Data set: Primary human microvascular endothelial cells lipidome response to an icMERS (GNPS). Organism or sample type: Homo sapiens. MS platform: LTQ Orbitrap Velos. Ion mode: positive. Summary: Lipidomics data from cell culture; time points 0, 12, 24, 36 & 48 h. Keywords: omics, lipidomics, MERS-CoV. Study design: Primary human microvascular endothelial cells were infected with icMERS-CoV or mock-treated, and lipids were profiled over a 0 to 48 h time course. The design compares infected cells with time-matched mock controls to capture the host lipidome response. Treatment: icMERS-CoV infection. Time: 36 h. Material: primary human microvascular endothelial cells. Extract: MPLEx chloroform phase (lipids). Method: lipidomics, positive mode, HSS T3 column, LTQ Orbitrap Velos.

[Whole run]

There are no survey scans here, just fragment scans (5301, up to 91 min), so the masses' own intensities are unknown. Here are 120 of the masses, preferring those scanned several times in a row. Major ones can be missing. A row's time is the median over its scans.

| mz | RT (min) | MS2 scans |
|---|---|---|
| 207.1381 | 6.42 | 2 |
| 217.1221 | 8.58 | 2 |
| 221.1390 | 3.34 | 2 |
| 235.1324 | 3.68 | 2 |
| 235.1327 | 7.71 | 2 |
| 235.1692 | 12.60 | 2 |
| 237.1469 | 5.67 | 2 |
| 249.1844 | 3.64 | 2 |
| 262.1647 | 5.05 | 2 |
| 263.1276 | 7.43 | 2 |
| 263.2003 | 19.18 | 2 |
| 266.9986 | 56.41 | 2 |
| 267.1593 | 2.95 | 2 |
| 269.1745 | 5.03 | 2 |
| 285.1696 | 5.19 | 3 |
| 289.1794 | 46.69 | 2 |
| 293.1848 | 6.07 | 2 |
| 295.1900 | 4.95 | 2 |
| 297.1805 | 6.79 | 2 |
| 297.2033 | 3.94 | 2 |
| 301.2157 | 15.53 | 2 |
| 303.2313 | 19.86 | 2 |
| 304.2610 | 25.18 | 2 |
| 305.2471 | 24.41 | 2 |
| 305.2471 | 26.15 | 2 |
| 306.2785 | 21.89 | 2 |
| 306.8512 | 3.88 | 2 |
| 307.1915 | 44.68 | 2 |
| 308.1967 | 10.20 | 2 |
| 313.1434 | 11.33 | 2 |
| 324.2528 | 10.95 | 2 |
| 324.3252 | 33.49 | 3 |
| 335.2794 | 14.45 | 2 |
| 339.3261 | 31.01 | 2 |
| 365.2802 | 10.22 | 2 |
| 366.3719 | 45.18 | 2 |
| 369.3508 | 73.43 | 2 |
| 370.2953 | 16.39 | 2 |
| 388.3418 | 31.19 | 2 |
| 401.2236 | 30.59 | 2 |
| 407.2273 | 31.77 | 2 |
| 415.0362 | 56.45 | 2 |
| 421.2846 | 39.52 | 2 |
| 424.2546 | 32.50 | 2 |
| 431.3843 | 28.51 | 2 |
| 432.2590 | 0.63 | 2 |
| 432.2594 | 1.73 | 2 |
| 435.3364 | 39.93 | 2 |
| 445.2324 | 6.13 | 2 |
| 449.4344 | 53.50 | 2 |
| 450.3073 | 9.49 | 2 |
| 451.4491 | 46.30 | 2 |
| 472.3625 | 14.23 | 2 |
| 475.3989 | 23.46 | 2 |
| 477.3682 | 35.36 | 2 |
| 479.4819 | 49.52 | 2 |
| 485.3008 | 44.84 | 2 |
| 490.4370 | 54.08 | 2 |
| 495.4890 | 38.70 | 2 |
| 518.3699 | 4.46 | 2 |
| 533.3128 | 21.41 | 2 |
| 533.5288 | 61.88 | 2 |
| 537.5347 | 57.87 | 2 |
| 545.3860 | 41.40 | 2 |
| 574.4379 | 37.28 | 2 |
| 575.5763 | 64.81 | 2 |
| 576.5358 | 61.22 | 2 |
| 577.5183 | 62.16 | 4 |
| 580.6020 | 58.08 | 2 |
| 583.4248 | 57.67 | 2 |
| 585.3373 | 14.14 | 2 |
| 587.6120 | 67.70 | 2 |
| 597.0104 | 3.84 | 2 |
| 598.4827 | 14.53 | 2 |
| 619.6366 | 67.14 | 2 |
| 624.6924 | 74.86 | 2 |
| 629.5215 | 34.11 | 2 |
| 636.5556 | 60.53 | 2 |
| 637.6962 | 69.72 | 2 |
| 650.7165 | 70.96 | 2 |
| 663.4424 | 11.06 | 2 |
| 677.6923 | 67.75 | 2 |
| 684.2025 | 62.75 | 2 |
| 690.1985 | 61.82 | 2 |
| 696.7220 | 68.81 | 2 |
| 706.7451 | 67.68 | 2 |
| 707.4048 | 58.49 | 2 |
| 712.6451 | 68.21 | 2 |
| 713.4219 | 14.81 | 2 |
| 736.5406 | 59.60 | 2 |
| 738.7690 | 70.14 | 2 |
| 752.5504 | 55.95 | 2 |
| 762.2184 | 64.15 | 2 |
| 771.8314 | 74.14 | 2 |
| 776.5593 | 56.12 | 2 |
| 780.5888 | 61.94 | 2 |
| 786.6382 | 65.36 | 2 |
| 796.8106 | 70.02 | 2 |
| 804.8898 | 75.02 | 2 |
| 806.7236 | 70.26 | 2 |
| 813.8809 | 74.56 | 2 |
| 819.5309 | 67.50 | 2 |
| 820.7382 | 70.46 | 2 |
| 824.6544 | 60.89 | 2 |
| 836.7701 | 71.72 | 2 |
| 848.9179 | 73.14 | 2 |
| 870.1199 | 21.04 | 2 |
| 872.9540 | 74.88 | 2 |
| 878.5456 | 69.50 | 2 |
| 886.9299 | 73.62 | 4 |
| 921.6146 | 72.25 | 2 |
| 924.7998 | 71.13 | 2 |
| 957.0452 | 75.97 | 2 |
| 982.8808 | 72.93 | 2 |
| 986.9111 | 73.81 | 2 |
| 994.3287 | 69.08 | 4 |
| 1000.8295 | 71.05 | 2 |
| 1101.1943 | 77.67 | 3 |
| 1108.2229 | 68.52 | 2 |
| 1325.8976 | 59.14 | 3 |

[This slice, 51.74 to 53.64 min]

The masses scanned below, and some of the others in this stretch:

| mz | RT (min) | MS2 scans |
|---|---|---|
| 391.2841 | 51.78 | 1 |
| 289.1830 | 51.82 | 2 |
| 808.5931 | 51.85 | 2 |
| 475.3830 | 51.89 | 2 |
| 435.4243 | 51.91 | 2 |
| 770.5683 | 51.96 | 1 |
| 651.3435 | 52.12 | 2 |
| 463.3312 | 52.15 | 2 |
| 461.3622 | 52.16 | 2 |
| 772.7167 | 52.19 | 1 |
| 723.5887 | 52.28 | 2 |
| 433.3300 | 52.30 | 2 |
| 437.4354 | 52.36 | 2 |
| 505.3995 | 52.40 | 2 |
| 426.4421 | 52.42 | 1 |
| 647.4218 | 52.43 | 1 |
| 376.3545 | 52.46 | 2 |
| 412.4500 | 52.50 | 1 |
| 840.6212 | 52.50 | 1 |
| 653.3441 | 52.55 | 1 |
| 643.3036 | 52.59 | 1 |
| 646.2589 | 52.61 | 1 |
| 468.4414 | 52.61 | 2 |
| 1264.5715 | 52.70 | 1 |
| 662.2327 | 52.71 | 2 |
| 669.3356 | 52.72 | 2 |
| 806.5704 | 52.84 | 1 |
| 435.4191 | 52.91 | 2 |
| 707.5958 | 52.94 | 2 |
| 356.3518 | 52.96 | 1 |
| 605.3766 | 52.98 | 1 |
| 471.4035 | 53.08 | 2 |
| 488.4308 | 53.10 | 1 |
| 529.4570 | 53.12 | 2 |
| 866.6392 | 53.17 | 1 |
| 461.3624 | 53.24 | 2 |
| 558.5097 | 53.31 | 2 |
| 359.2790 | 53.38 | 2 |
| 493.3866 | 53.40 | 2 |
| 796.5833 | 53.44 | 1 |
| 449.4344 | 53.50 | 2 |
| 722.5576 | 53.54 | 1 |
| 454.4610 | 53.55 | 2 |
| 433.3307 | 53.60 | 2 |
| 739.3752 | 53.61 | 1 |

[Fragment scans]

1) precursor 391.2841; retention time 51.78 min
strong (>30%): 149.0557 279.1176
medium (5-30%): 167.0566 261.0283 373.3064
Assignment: Best ion formula, uncertain: C24H39O4+. This scan alone may not settle the call. Much of the strong signal is not assigned to this ion.

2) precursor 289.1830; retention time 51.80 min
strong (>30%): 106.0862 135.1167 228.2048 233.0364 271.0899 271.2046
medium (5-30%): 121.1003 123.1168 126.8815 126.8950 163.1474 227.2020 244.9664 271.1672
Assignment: Low-mass fragments fit 123.1168 C9H15+, 106.0862 C4H12NO2+.

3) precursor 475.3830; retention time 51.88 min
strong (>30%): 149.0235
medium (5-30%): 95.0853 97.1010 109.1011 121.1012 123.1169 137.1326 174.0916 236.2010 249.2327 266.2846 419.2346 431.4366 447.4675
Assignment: Low-mass fragments fit 137.1326 C10H17+, 123.1169 C9H15+, 121.1012 C9H13+, 109.1011 C8H13+, 97.1010 C7H13+, 95.0853 C7H11+.

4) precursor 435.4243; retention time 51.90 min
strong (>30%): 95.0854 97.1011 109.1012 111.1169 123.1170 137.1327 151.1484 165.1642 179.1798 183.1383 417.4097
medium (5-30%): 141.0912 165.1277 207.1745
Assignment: Low-mass fragments fit 165.1642 C12H21+, 165.1277 C11H17O+, 151.1484 C11H19+, 141.0912 C8H13O2+, 137.1327 C10H17+, 123.1170 C9H15+, 111.1169 C8H15+, 109.1012 C8H13+, 97.1011 C7H13+, 95.0854 C7H11+.

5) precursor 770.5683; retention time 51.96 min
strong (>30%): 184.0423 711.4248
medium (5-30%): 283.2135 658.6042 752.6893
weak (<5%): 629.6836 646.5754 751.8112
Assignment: Best ion formula, uncertain: C43H81NO8P+.

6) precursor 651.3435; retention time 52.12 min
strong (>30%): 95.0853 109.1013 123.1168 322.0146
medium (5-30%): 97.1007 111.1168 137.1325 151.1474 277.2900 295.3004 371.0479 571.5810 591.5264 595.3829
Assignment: Low-mass fragments fit 137.1325 C10H17+, 123.1168 C9H15+, 111.1168 C8H15+, 109.1013 C8H13+, 97.1007 C7H13+, 95.0853 C7H11+.

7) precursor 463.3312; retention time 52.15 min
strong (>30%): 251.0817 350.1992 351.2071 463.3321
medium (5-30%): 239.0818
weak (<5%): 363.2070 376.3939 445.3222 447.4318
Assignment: [M+H]+ of C30H42N2O2; a weak lead is 1,4-bis(octylamino)anthracene-9,10-dione, CCCCCCCCNc1ccc(NCCCCCCCC)c2c1C(=O)c1ccccc1C2=O or something close to it. Estimated probability 0.52. Likely class: Anthracenes.
Peak formulas, by exact mass:
- 239.0818: C14H11N2O2+
- 251.0817: C15H11N2O2+
- 350.1992: C22H26N2O2+•
- 351.2071: C22H27N2O2+
- 363.2070: C23H27N2O2+
- 463.3321: precursor
Candidates for C30H42N2O2 [M+H]+, with the chance of each:
- 1,4-bis(octylamino)anthracene-9,10-dione, CCCCCCCCNc1ccc(NCCCCCCCC)c2c1C(=O)c1ccccc1C2=O, p=26%
- 1,4-bis(2-ethylhexylamino)anthracene-9,10-dione, CCCCC(CC)CNc1ccc(NCC(CC)CCCC)c2c1C(=O)c1ccccc1C2=O, p=26%
- none of these, p=48%

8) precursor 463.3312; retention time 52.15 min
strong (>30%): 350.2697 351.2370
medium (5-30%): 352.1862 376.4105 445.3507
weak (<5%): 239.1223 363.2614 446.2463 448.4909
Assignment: The ion is C30H43N2O2+. This scan alone may not settle the call.

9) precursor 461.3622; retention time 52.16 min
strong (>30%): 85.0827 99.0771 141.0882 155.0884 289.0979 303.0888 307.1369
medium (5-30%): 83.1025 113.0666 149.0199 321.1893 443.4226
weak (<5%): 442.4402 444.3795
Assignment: The ion is C29H49O4+. This scan alone may not settle the call. Much of the strong signal is not assigned to this ion.

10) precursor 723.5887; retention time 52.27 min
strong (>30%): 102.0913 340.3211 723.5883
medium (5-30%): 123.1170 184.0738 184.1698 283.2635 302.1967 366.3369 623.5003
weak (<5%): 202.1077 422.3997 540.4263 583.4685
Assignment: Best ion formula, uncertain: C42H79N2O7+. Estimated probability 0.62.
Peak formulas, by exact mass:
- 102.0913: C5H12NO+
- 123.1170: C9H15+
- 184.1698: C11H22NO+
- 283.2635: C18H35O2+
- 302.1967: C15H28NO5+
- 340.3211: C21H42NO2+
- 366.3369: C23H44NO2+
- 540.4263: C31H58NO6+
- 623.5003: C36H67N2O6+
- 723.5883: precursor

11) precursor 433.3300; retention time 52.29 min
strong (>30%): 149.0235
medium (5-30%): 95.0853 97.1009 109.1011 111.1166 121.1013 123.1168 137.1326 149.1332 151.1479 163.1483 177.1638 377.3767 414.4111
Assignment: C27H45O4+; most likely C27H44O4 as [M+H]+. No structure assigned. Estimated probability 0.83.
Peak formulas, by exact mass:
- 95.0853: C7H11+
- 97.1009: C7H13+
- 109.1011: C8H13+
- 111.1166: C8H15+
- 121.1013: C9H13+
- 123.1168: C9H15+
- 137.1326: C10H17+
- 149.0235: C8H5O3+
- 149.1332: C11H17+
- 151.1479: C11H19+
- 163.1483: C12H19+
- 177.1638: C13H21+

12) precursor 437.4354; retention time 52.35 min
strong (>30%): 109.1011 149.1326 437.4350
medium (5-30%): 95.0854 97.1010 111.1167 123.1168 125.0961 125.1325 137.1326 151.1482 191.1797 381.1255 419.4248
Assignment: The ion is C29H57O2+. Estimated probability 0.96.
Peak formulas, by exact mass:
- 95.0854: C7H11+
- 97.1010: C7H13+
- 109.1011: C8H13+
- 111.1167: C8H15+
- 123.1168: C9H15+
- 125.0961: C8H13O+
- 125.1325: C9H17+
- 137.1326: C10H17+
- 149.1326: C11H17+
- 151.1482: C11H19+
- 191.1797: C14H23+
- 419.4248: C29H55O+
- 437.4350: precursor

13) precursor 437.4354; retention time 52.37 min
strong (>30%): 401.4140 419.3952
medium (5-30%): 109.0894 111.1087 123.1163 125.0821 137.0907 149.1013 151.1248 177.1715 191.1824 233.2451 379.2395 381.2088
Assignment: The ion is C29H57O2+. This scan alone may not settle the call. Much of the strong signal is not assigned to this ion.

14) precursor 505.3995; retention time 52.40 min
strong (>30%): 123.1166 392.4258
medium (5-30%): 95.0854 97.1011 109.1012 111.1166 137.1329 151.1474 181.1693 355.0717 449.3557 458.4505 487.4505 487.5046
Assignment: Low-mass fragments fit 151.1474 C11H19+, 137.1329 C10H17+, 123.1166 C9H15+, 111.1166 C8H15+, 109.1012 C8H13+, 97.1011 C7H13+, 95.0854 C7H11+.

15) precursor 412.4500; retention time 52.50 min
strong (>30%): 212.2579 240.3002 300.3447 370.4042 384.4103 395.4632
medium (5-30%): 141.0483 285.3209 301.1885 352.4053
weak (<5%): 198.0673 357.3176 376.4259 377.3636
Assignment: Best ion formula, uncertain: C27H58NO+. This scan alone may not settle the call. Much of the strong signal is not assigned to this ion.

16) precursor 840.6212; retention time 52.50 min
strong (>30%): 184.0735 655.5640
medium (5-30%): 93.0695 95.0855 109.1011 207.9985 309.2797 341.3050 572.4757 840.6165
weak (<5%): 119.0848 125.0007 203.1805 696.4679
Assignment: Low-mass fragments fit 109.1011 C8H13+, 95.0855 C7H11+, 93.0695 C7H9+.

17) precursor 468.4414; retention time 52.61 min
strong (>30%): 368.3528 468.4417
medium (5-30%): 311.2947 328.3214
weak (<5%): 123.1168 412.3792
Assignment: [M+H]+ of C29H57NO3; a weak lead is CCCCCCCCCCCCCCCCCC(=O)OCCN1C(C)(C)CC(O)CC1(C)C or something close to it. Estimated probability 0.60.
Peak formulas, by exact mass:
- 311.2947: C20H39O2+
- 328.3214: C20H42NO2+
- 368.3528: C23H46NO2+
- 412.3792: C25H50NO3+
- 468.4417: precursor

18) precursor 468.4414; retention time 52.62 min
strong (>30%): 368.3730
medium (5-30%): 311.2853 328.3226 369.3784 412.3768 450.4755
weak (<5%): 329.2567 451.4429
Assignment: The ion is C29H58NO3+. This scan alone may not settle the call. Much of the strong signal is not assigned to this ion.

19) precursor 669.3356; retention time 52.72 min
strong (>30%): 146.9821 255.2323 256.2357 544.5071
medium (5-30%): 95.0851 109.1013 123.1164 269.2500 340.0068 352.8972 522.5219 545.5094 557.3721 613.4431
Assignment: Low-mass fragments fit 123.1164 C9H15+, 109.1013 C8H13+, 95.0851 C7H11+.

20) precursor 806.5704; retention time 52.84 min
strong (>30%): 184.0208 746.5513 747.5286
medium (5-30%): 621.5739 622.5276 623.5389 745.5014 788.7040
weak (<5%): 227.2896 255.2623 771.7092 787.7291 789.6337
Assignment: Best ion formula, uncertain: C46H81NO8P+. This scan alone may not settle the call.

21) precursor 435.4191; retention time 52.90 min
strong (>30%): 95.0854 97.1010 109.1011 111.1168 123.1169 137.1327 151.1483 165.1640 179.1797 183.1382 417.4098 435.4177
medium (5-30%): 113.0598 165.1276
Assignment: The ion is C29H55O2+. Estimated probability 0.93.
Peak formulas, by exact mass:
- 95.0854: C7H11+
- 97.1010: C7H13+
- 109.1011: C8H13+
- 111.1168: C8H15+
- 113.0598: C6H9O2+
- 123.1169: C9H15+
- 137.1327: C10H17+
- 151.1483: C11H19+
- 165.1276: C11H17O+
- 165.1640: C12H21+
- 179.1797: C13H23+
- 183.1382: C11H19O2+
- 417.4098: C29H53O+
- 435.4177: precursor

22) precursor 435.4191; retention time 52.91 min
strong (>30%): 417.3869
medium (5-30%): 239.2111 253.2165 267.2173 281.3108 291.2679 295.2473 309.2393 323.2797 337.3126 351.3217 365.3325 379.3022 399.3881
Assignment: The ion is C29H55O2+. This scan alone may not settle the call. Much of the strong signal is not assigned to this ion.

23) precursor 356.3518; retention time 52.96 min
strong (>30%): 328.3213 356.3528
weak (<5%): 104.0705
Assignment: The ion is C22H46NO2+. Estimated probability 0.99.
Peak formulas, by exact mass:
- 328.3213: C20H42NO2+
- 356.3528: precursor

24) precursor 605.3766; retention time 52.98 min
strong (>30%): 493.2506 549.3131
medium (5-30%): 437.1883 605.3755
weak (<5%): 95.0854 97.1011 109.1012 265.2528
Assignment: Losses from the precursor: C4H8 to 549.3131. Tentative formulas, best first: C45H49O+, score 0.39.

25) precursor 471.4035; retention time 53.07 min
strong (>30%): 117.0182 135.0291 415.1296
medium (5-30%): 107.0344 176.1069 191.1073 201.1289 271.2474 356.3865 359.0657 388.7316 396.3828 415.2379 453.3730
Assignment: Best ion formula, uncertain: C28H55O5+. This scan alone may not settle the call. Estimated probability 0.71.
Peak formulas, by exact mass:
- 107.0344: C3H7O4+
- 117.0182: C4H5O4+
- 135.0291: C4H7O5+
- 191.1073: C12H15O2+
Candidates for C28H54O5 [M+H]+, with the chance of each:
- didodecyl 2-hydroxybutanedioate, CCCCCCCCCCCCOC(=O)CC(O)C(=O)OCCCCCCCCCCCC, p=13%
- bis(2-butyloctyl) 2-hydroxybutanedioate, CCCCCCC(CCCC)COC(=O)CC(O)C(=O)OCC(CCCC)CCCCCC, p=3%
- bis(10-methylundecyl) 2-hydroxybutanedioate, CC(C)CCCCCCCCCOC(=O)CC(O)C(=O)OCCCCCCCCCC(C)C, p=3%
- none of these, p=81%

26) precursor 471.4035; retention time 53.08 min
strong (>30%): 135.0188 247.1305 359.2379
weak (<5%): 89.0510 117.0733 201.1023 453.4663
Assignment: The ion is C28H55O5+. This scan alone may not settle the call. Much of the strong signal is not assigned to this ion.

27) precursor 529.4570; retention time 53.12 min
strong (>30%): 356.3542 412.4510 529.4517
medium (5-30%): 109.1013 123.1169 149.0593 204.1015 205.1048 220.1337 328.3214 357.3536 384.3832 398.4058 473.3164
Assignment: Low-mass fragments fit 123.1169 C9H15+, 109.1013 C8H13+.

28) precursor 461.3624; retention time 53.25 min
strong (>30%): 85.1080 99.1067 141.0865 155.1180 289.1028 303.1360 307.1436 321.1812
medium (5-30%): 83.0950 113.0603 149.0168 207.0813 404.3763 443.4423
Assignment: The ion is C29H49O4+. This scan alone may not settle the call. Much of the strong signal is not assigned to this ion.

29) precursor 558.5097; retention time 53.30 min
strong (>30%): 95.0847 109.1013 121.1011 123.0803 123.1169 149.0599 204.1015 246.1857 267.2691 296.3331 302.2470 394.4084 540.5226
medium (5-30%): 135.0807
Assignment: Best ion formula, uncertain: C33H68NO5+. This scan alone may not settle the call. Estimated probability 0.72.
Peak formulas, by exact mass:
- 95.0847: C7H11+
- 109.1013: C8H13+
- 121.1011: C9H13+
- 123.0803: C8H11O+
- 123.1169: C9H15+
- 135.0807: C9H11O+
- 149.0599: C9H9O2+
- 246.1857: C16H24NO+
- 267.2691: C18H35O+
- 302.2470: C20H32NO+

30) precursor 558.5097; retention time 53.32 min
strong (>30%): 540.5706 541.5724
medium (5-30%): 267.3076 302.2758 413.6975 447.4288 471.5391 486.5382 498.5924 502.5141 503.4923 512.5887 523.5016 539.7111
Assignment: Best ion formula, uncertain: C33H68NO5+. This scan alone may not settle the call.

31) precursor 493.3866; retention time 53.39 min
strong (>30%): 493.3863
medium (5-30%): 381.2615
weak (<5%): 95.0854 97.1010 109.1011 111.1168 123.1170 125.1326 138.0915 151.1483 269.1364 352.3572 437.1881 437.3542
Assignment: C28H54NaO5+; most likely C28H54O5 as [M+Na]+. No structure assigned. Estimated probability 0.92.
Peak formulas, by exact mass:
- 97.1010: C7H13+
- 109.1011: C8H13+
- 111.1168: C8H15+
- 123.1170: C9H15+
- 269.1364: C12H22NaO5+
- 381.2615: C20H38NaO5+
- 493.3863: precursor
Candidates for C28H54O5 [M+Na]+, with the chance of each:
- dioctyl 2-(8-hydroxyoctyl)-2-methylpropanedioate, CCCCCCCCOC(=O)C(C)(CCCCCCCCO)C(=O)OCCCCCCCC, p=5%
- 2-ethylhexyl 6-[6-(2-ethylhexoxy)-6-oxohexoxy]hexanoate, CCCCC(CC)COC(=O)CCCCCOCCCCCC(=O)OCC(CC)CCCC, p=5%
- none of these, p=90%

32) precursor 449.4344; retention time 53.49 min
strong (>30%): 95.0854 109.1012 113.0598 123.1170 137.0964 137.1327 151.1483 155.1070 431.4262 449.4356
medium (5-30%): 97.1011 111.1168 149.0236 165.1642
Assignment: Level 4: C30H57O2+.
Peak formulas, by exact mass:
- 95.0854: C7H11+
- 97.1011: C7H13+
- 109.1012: C8H13+
- 111.1168: C8H15+
- 113.0598: C6H9O2+
- 123.1170: C9H15+
- 137.0964: C9H13O+
- 137.1327: C10H17+
- 151.1483: C11H19+
- 155.1070: C9H15O2+
- 165.1642: C12H21+
- 431.4262: C30H55O+
- 449.4356: precursor

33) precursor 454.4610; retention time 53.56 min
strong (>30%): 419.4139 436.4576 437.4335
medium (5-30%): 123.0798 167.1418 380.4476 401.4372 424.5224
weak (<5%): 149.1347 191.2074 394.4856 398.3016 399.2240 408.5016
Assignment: The ion is C29H60NO2+.

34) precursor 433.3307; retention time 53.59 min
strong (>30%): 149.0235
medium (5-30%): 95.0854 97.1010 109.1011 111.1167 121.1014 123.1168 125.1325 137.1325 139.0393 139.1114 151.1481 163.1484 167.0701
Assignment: C27H45O4+; most likely C27H44O4 as [M+H]+. No structure assigned. Estimated probability 0.82. Likely class: Benzene and substituted derivatives.
Peak formulas, by exact mass:
- 95.0854: C7H11+
- 97.1010: C7H13+
- 109.1011: C8H13+
- 111.1167: C8H15+
- 121.1014: C9H13+
- 123.1168: C9H15+
- 125.1325: C9H17+
- 137.1325: C10H17+
- 139.0393: C7H7O3+
- 139.1114: C9H15O+
- 149.0235: C8H5O3+
- 151.1481: C11H19+
- 163.1484: C12H19+
- 167.0701: C9H11O3+

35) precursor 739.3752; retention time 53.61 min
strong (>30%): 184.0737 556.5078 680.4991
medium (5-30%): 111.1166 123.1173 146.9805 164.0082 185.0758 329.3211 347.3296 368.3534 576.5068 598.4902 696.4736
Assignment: Low-mass fragments fit 123.1173 C9H15+, 111.1166 C8H15+.

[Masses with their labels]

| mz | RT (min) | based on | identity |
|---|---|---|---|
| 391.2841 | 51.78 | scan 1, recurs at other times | tentatively C24H39O4+ (the spectrum may be mixed) (perhaps background, or a peak's tail) |
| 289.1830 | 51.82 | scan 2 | no label |
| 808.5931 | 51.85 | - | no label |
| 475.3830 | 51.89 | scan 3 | no label |
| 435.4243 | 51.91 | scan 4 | no label |
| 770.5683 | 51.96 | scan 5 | tentatively C43H81NO8P+ |
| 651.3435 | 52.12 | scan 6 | no label |
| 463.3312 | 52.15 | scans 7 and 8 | tentatively 1,4-bis(octylamino)anthracene-9,10-dione or an isomer, C30H42N2O2 [M+H]+, usually a lab contaminant |
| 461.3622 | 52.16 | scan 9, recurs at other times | probably C29H49O4+ (the spectrum may be mixed) (perhaps background, or a peak's tail) |
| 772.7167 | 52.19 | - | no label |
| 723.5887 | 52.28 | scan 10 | tentatively C42H79N2O7+ |
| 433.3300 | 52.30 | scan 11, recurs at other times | probably C27H44O4 [M+H]+ (perhaps background, or a peak's tail) |
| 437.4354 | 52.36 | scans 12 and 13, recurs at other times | C29H57O2+ (perhaps background, or a peak's tail) |
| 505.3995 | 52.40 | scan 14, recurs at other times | no label (perhaps background, or a peak's tail) |
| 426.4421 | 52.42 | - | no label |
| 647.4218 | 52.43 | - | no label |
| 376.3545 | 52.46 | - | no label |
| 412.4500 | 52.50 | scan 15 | tentatively C27H58NO+ (the spectrum may be mixed) |
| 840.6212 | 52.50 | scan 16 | no label |
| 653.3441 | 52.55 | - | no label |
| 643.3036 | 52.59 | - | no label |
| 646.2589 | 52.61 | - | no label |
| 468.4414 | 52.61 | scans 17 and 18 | tentatively CCCCCCCCCCCCCCCCCC(=O)OCCN1C(C)(C)CC(O)CC1(C)C or an isomer, C29H57NO3 [M+H]+, usually a lab contaminant |
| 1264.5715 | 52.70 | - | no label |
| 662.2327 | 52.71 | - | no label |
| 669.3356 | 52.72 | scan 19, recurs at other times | no label (perhaps background, or a peak's tail) |
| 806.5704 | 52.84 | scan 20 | tentatively C46H81NO8P+ |
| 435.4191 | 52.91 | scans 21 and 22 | C29H55O2+ |
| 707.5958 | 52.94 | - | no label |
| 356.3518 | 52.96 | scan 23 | C22H46NO2+ |
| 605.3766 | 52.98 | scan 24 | no label |
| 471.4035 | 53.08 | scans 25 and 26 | tentatively C28H55O5+ |
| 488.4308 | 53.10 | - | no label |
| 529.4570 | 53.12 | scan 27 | no label |
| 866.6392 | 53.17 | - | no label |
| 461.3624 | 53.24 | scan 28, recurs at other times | probably C29H49O4+ (the spectrum may be mixed) (perhaps background, or a peak's tail) |
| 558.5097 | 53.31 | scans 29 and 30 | tentatively C33H68NO5+ |
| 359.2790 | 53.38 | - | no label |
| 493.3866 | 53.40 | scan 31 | probably C28H54O5 [M+Na]+ |
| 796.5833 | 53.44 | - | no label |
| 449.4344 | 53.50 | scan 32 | C30H57O2+ |
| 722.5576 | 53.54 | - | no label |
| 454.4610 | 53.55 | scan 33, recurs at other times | probably C29H60NO2+ (perhaps background, or a peak's tail) |
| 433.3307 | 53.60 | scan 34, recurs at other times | probably C27H44O4 [M+H]+ (perhaps background, or a peak's tail) |
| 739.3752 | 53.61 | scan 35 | no label |